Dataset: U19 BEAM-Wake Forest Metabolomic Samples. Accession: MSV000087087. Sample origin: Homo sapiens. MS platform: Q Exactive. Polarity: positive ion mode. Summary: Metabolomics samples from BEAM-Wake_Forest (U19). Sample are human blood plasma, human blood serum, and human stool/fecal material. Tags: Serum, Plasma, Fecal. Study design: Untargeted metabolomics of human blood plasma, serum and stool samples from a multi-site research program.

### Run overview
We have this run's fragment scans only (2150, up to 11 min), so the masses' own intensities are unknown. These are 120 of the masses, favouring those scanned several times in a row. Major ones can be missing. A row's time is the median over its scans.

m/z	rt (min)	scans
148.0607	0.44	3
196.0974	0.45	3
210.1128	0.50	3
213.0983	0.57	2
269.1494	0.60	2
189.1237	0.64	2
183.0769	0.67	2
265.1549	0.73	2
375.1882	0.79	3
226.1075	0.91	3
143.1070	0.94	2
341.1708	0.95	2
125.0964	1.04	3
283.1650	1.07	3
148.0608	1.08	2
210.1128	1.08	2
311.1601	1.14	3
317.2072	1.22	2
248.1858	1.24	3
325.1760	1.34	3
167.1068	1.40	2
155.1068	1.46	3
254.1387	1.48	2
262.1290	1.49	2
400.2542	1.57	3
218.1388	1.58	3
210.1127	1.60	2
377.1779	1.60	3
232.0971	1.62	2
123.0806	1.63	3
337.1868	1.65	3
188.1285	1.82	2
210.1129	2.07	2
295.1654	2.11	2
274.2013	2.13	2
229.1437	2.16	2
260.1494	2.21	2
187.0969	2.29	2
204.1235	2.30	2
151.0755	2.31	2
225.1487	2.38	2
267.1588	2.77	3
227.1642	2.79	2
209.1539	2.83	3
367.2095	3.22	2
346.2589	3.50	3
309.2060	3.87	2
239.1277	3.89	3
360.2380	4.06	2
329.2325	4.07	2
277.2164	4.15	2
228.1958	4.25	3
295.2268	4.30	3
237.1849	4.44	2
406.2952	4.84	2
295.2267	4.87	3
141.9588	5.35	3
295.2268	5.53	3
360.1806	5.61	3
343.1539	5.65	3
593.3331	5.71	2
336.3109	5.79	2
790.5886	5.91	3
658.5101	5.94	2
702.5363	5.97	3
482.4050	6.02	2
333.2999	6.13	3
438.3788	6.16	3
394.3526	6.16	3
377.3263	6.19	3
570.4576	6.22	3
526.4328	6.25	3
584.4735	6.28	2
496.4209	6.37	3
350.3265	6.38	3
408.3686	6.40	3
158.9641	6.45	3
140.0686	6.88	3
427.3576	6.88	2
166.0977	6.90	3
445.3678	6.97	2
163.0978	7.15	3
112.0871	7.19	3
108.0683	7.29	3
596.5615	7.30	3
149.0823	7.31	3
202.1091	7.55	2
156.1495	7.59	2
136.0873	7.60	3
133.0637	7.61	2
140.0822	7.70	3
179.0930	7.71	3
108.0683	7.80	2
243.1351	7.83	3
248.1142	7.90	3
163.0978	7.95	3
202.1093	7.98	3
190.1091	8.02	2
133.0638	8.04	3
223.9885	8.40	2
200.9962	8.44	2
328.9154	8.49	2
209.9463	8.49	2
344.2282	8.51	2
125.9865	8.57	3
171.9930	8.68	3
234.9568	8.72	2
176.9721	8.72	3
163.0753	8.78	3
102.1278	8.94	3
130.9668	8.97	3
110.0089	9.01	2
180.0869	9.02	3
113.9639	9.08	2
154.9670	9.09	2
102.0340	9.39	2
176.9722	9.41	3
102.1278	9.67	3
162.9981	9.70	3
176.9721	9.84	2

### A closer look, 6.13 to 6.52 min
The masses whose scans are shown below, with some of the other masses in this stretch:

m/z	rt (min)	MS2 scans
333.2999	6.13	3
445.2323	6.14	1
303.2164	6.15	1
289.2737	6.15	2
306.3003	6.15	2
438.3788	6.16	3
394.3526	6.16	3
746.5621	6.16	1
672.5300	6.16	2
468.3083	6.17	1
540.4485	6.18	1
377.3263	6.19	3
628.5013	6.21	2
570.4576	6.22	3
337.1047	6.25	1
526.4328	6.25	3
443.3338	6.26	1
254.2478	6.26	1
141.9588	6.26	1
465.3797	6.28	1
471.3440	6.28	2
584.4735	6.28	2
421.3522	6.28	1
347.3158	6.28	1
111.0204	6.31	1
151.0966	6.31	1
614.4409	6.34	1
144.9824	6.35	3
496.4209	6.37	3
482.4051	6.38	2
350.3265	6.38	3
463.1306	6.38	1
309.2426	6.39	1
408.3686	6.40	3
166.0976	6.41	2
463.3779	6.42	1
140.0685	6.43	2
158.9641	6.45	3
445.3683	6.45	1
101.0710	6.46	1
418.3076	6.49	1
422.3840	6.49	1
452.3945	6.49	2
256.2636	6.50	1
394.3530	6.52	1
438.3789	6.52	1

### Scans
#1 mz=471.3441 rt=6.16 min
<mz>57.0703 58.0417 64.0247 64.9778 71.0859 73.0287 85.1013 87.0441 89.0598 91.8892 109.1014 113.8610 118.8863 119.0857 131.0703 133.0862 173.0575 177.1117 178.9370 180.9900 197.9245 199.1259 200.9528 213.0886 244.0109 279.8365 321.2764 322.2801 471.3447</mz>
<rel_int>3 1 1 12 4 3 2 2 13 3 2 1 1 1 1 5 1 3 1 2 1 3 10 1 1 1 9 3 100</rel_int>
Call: Best ion formula, uncertain: C28H48NaO4+. This ion alone may not settle the call.
Peaks:
471.3447 precursor
321.2764 C19H38NaO2+
213.0886 C12H14NaO2+
173.0575 C9H10NaO2+
131.0703 C6H11O3+
119.0857 C9H11+
109.1014 C8H13+
87.0441 C4H7O2+
85.1013 C6H13+
73.0287 C3H5O2+
71.0859 C5H11+
57.0703 C4H9+

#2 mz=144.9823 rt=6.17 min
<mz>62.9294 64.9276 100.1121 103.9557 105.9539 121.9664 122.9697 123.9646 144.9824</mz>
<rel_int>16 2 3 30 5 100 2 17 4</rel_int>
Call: Likely inorganic or metal-containing ion.

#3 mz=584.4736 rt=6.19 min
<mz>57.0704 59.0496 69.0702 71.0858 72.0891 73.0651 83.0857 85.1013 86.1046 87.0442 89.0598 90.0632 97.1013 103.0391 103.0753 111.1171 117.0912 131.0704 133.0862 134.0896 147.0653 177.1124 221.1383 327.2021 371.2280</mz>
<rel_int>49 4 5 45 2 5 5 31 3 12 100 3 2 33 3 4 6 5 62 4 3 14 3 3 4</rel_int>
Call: [M+NH4]+ of C30H62O9; a weak lead is CCCCCCCCCCCCCCOCCOCCOCCOCCOCCOCCOCCOCCO or something close to it. Likely class: Organooxygen compounds.
Peaks:
177.1124 C8H17O4+
133.0862 C6H13O3+
131.0704 C6H11O3+
117.0912 C6H13O2+
103.0391 C4H7O3+
89.0598 C4H9O2+
87.0442 C4H7O2+
85.1013 C6H13+
83.0857 C6H11+
73.0651 C4H9O+
71.0858 C5H11+
69.0702 C5H9+
57.0704 C4H9+

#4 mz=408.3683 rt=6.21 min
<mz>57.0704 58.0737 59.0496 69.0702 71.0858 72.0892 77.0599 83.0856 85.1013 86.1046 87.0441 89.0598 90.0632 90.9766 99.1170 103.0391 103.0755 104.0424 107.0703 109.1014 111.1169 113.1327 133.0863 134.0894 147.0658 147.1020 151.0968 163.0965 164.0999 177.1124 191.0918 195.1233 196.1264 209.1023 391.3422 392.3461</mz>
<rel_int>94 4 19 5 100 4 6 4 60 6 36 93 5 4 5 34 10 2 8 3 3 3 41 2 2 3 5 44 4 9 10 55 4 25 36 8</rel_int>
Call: [M+NH4]+ of C22H46O5; a weak lead is 2-[2-[2-(2-tetradecoxyethoxy)ethoxy]ethoxy]ethanol, CCCCCCCCCCCCCCOCCOCCOCCOCCO or something close to it. Likely class: Organooxygen compounds.
Peaks:
391.3422 C22H47O5+ loss of NH3
195.1233 C8H19O5+
163.0965 C7H15O4+
151.0968 C6H15O4+
107.0703 C4H11O3+
103.0755 C5H11O2+
103.0391 C4H7O3+
99.1170 C7H15+
87.0441 C4H7O2+
85.1013 C6H13+
83.0856 C6H11+
77.0599 C3H9O2+
71.0858 C5H11+
69.0702 C5H9+
59.0496 C3H7O+
57.0704 C4H9+
Candidates for C22H46O5 [M+NH4]+, with the chance of each:
2-[2-[2-(2-tetradecoxyethoxy)ethoxy]ethoxy]ethanol, CCCCCCCCCCCCCCOCCOCCOCCOCCO, p=0.20
something else, p=0.80

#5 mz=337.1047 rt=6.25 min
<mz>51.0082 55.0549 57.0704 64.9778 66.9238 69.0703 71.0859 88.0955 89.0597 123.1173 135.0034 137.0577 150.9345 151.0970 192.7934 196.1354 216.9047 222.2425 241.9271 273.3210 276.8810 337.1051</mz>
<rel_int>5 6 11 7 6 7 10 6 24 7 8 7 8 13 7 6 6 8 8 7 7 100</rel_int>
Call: Best ion formula, uncertain: C18H18NaO5+. A better scan would help confirm this.

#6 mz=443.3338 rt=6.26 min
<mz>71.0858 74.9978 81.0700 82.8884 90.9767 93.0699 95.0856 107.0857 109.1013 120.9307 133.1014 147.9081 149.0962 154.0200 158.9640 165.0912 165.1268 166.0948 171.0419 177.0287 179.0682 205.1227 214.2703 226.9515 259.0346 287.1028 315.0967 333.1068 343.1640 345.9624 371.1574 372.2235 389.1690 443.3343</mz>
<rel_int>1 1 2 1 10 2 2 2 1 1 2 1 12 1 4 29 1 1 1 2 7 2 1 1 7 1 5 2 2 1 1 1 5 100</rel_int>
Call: C23H48NaO6+; most likely C23H48O6 as [M+Na]+. No structure assigned. This ion alone may not settle the call.
Peaks:
443.3343 precursor
165.0912 C10H13O2+
149.0962 C10H13O+
133.1014 C10H13+
107.0857 C8H11+
95.0856 C7H11+
93.0699 C7H9+
81.0700 C6H9+

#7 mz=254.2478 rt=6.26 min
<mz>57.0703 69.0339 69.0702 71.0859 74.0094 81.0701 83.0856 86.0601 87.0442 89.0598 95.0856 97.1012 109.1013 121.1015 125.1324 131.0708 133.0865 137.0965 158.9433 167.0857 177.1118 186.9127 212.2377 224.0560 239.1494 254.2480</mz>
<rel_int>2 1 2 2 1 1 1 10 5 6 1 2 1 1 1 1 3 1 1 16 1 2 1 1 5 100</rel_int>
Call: Best ion formula, uncertain: C16H32NO+. This spectrum alone may not be enough to confirm it.

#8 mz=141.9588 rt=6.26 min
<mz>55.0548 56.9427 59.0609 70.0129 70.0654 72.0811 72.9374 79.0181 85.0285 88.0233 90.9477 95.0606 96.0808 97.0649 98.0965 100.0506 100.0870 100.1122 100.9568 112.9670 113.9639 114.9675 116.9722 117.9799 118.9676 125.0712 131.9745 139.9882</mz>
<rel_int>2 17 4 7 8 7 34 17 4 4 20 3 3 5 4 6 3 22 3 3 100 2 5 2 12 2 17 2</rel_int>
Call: Likely inorganic or metal-containing ion.

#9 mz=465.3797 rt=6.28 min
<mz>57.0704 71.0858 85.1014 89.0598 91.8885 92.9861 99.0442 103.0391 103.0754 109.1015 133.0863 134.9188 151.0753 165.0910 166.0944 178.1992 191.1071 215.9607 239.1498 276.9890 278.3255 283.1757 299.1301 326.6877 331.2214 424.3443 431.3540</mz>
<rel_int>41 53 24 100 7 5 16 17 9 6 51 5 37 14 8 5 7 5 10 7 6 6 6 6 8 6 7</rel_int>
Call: C25H53O7+; most likely C25H52O7 as [M+H]+. No structure assigned.
Peaks:
283.1757 C12H27O7+
239.1498 C10H23O6+
191.1071 C12H15O2+
165.0910 C10H13O2+
151.0753 C9H11O2+
109.1015 C8H13+
103.0754 C5H11O2+
103.0391 C4H7O3+
99.0442 C5H7O2+
85.1014 C6H13+
71.0858 C5H11+
57.0704 C4H9+

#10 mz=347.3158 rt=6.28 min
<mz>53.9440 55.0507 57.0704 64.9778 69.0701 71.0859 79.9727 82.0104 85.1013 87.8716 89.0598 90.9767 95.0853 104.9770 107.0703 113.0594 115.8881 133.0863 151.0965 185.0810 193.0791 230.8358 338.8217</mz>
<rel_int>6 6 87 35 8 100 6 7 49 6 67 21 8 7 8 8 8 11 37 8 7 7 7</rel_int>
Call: [M+H]+ of C20H42O4; a weak lead is 2-[2-(2-tetradecoxyethoxy)ethoxy]ethanol, CCCCCCCCCCCCCCOCCOCCOCCO or something close to it. Likely class: Organooxygen compounds.
Peaks:
151.0965 C6H15O4+
113.0594 C6H9O2+
107.0703 C4H11O3+
95.0853 C7H11+
85.1013 C6H13+
71.0859 C5H11+
69.0701 C5H9+
57.0704 C4H9+

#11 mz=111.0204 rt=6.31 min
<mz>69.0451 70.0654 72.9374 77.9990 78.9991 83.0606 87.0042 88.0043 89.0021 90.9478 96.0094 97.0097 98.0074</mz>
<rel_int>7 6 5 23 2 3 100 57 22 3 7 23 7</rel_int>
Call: No annotation.

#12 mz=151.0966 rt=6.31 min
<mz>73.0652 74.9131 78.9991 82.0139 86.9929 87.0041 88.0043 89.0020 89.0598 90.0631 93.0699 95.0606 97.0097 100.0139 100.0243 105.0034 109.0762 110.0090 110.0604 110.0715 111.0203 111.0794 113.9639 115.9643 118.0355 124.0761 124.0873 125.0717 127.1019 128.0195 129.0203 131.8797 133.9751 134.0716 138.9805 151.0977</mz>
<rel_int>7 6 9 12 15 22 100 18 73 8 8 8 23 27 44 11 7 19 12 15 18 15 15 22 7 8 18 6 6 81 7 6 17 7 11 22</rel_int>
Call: Composition C6H15O4+; not identified further. Possibly formed in the source. Much of the strong signal is not assigned to this ion.

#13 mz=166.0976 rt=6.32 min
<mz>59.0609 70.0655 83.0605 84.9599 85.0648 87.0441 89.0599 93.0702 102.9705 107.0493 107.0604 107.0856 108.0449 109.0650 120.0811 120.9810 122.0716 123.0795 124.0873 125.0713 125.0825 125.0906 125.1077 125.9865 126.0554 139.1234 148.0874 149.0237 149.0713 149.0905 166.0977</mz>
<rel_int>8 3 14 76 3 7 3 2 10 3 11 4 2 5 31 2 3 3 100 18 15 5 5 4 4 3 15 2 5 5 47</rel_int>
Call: C8H12N3O+; most likely C8H11N3O as [M+H]+. No structure assigned.
Peaks:
166.0977 precursor
149.0713 C8H9N2O+ loss of NH3
148.0874 C8H10N3+ loss of H2O
125.0713 C6H9N2O+ loss of C2H3N
124.0873 C6H10N3+ loss of C2H2O
109.0650 C7H9O+ loss of CH3N3
107.0604 C6H7N2+ loss of C2H5NO
83.0605 C4H7N2+ loss of C4H5NO
59.0609 C2H7N2+
Candidates for C8H11N3O [M+H]+, with the chance of each:
N-(2,4-diaminophenyl)acetamide, CC(=O)Nc1ccc(N)cc1N, p=0.08
CC(=O)Nc1cnc(C)nc1C (in silico), p=0.05
N-(2,5-dimethylpyrimidin-4-yl)acetamide, CC(=O)Nc1nc(C)ncc1C (in silico), p=0.03
something else, p=0.84

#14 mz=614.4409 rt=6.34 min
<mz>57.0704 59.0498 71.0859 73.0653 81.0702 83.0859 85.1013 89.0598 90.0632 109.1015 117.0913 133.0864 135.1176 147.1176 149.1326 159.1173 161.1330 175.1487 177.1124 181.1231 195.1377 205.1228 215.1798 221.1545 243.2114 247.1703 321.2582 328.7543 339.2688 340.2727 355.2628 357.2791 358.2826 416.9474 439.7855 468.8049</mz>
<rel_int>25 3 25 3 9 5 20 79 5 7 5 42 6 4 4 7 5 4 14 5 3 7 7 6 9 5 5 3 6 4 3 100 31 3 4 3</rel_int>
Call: By mass alone: 159.1173 C12H15+, 135.1176 C10H15+, 133.0864 C6H13O3+, 109.1015 C8H13+, 89.0598 C4H9O2+, 85.1013 C6H13+, 81.0702 C6H9+, 71.0859 C5H11+, 57.0704 C4H9+. Often a marker: 133.0864 (polyethylene glycol unit), 89.0598 (polyethylene glycol unit); isomers are possible.

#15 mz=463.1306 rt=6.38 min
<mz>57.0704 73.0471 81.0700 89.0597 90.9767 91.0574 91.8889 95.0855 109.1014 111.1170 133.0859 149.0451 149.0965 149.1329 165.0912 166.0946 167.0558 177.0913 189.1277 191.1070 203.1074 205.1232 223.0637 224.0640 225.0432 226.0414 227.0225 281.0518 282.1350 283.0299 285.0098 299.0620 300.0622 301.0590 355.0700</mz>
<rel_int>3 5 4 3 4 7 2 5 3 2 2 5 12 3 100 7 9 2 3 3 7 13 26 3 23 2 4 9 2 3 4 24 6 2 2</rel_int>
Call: Likely siloxane background ion.

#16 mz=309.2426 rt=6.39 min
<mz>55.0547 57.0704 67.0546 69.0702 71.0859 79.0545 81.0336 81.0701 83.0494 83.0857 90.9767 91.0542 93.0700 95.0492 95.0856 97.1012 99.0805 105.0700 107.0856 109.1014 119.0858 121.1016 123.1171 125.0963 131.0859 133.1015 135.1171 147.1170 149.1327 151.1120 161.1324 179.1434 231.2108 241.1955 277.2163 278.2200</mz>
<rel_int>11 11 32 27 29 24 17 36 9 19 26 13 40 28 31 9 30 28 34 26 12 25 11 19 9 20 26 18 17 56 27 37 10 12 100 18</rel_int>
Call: Likely the lipid FA 18:3;O methyl ester (C19H32O3, [M+H]+).
Peaks:
277.2163 C18H29O2+ loss of CH4O
241.1955 C18H25+
231.2108 C17H27+ loss of C2H6O3
179.1434 C12H19O+
161.1324 C12H17+
151.1120 C10H15O+
149.1327 C11H17+
147.1170 C11H15+
135.1171 C10H15+
133.1015 C10H13+
131.0859 C10H11+
125.0963 C8H13O+
123.1171 C9H15+
121.1016 C9H13+
119.0858 C9H11+
109.1014 C8H13+
107.0856 C8H11+
105.0700 C8H9+
99.0805 C6H11O+
97.1012 C7H13+
95.0856 C7H11+
95.0492 C6H7O+
93.0700 C7H9+
91.0542 C7H7+
83.0857 C6H11+
83.0494 C5H7O+
81.0701 C6H9+
81.0336 C5H5O+
79.0545 C6H7+
71.0859 C5H11+
69.0702 C5H9+
67.0546 C5H7+
57.0704 C4H9+
55.0547 C4H7+

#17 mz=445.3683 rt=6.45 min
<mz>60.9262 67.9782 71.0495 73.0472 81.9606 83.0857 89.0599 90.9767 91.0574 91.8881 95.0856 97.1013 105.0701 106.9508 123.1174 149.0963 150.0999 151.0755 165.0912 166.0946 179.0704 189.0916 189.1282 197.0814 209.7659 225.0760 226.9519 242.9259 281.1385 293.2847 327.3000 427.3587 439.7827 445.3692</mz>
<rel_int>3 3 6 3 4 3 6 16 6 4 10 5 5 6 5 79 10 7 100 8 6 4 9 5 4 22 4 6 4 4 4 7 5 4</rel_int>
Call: C29H49O3+; most likely C29H48O3 as [M+H]+. No structure assigned. Likely class: Prenol lipids.
Peaks:
445.3692 precursor
427.3587 C29H47O2+ loss of H2O
189.1282 C13H17O+
189.0916 C12H13O2+
179.0704 C10H11O3+
165.0912 C10H13O2+
151.0755 C9H11O2+
149.0963 C10H13O+
123.1174 C9H15+
105.0701 C8H9+
97.1013 C7H13+
95.0856 C7H11+
71.0495 C4H7O+
Candidates for C29H48O3 [M+H]+, with the chance of each:
Cc1c(C)c2c(c(C)c1O)CC(=O)C(C)(CCCC(C)CCCC(C)CCCC(C)C)O2, p=0.06
Cc1c(C)c2c(c(C)c1O)CCC(C)(CCCC(C)CCCC(C)CCCC(C)C=O)O2 (in silico), p=0.03
Cc1c(C)c2c(c(C)c1O)CCC(C)(C(=O)CCC(C)CCCC(C)CCCC(C)C)O2 (in silico), p=0.03
something else, p=0.88

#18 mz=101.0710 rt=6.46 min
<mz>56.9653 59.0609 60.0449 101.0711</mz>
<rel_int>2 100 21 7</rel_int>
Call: C4H9N2O+; most likely C4H8N2O as [M+H]+. No structure assigned.
Peaks:
101.0711 precursor
60.0449 C2H6NO+ loss of C2H3N
59.0609 C2H7N2+ loss of C2H2O
Candidates for C4H8N2O [M+H]+, with the chance of each:
N-(1-aminoethenyl)acetamide, C=C(N)NC(C)=O, p=0.19
N-(methyliminomethyl)acetamide, CN=CNC(C)=O, p=0.07
something else, p=0.74

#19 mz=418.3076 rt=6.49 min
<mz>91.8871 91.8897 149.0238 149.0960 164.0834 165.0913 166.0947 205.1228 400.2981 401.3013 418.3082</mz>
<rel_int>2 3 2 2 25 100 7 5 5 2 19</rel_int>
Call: By mass alone: 165.0913 C10H13O2+. Candidate ion formulas, none certain: C24H40N3O3+, score 0.48; C22H45NO4P+, score 0.42.

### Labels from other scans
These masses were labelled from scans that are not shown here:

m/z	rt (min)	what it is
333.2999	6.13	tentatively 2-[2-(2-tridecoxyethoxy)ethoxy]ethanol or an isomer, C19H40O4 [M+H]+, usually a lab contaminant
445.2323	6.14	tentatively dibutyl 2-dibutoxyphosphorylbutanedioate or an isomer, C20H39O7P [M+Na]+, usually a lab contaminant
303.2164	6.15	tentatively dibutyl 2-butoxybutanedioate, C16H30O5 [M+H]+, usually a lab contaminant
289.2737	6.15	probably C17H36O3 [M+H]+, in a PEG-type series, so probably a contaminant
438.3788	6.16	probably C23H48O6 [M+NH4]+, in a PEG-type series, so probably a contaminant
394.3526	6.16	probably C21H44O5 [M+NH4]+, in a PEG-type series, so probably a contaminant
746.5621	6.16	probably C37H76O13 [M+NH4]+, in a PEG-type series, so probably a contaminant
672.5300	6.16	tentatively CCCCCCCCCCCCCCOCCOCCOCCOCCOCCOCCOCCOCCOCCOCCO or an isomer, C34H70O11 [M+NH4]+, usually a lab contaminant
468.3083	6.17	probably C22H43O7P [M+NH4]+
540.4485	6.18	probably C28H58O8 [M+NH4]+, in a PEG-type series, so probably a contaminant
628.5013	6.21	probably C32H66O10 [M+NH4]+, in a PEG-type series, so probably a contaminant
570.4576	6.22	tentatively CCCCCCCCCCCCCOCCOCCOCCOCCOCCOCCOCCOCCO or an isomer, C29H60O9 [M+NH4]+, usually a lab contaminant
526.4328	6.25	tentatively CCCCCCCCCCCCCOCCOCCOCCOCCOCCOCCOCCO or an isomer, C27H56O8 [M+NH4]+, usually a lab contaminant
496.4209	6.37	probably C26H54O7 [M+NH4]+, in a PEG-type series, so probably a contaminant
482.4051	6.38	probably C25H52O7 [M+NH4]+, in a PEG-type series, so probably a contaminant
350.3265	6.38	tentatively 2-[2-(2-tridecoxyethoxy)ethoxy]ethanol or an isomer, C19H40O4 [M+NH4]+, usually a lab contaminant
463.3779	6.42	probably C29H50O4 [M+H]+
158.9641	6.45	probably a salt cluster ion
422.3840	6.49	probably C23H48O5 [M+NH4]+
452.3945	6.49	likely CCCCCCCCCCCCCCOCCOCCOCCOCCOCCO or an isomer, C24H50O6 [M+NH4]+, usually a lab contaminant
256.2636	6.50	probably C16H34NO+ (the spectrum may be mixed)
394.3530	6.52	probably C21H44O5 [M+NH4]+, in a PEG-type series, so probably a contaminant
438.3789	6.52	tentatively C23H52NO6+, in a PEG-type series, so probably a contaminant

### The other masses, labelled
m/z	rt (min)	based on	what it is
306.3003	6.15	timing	probably [M+NH4]+ of the molecule that gives 289.2737 (C17H36O3), in a PEG-type series, so probably a contaminant
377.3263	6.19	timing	probably [M+H]+ of the molecule that gives 394.3526 (C21H44O5), in a PEG-type series, so probably a contaminant
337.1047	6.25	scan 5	tentatively C18H18NaO5+
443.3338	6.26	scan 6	probably C23H48O6 [M+Na]+
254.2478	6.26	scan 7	tentatively C16H32NO+
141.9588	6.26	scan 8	probably an inorganic or metal-containing ion
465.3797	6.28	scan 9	probably C25H52O7 [M+H]+, in a PEG-type series, so probably a contaminant
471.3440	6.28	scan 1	tentatively C28H48NaO4+
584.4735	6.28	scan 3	tentatively CCCCCCCCCCCCCCOCCOCCOCCOCCOCCOCCOCCOCCO or an isomer, C30H62O9 [M+NH4]+, usually a lab contaminant
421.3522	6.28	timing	probably [M+H]+ of the molecule that gives 443.3338 (C23H48O6)
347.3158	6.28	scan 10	tentatively 2-[2-(2-tetradecoxyethoxy)ethoxy]ethanol or an isomer, C20H42O4 [M+H]+, usually a lab contaminant
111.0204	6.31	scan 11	not assigned
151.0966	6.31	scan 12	probably C6H15O4+ (the spectrum may be mixed)
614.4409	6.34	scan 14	not assigned
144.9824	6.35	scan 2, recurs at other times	probably an inorganic or metal-containing ion (perhaps background, or a peak's tail)
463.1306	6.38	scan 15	probably a siloxane background ion
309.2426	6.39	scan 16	likely FA 18:3;O methyl ester, C19H32O3 [M+H]+
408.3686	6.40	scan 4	tentatively 2-[2-[2-(2-tetradecoxyethoxy)ethoxy]ethoxy]ethanol or an isomer, C22H46O5 [M+NH4]+, usually a lab contaminant
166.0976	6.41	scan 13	probably C8H11N3O [M+H]+
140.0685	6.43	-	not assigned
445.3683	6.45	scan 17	probably C29H48O3 [M+H]+
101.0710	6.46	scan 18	probably C4H8N2O [M+H]+
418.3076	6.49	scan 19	not assigned

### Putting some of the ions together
- At 6.15 min, 2 masses probably come from one molecule, C17H36O3, in a PEG-type series, so probably a contaminant: 289.2737 [M+H]+ and 306.3003 [M+NH4]+.
- At 6.16 min, 2 masses probably come from one molecule, C21H44O5, in a PEG-type series, so probably a contaminant: 394.3526 [M+NH4]+ and 377.3263 [M+H]+.
- At 6.26 min, 2 masses probably come from one molecule, C23H48O6: 443.3338 [M+Na]+ and 421.3522 [M+H]+.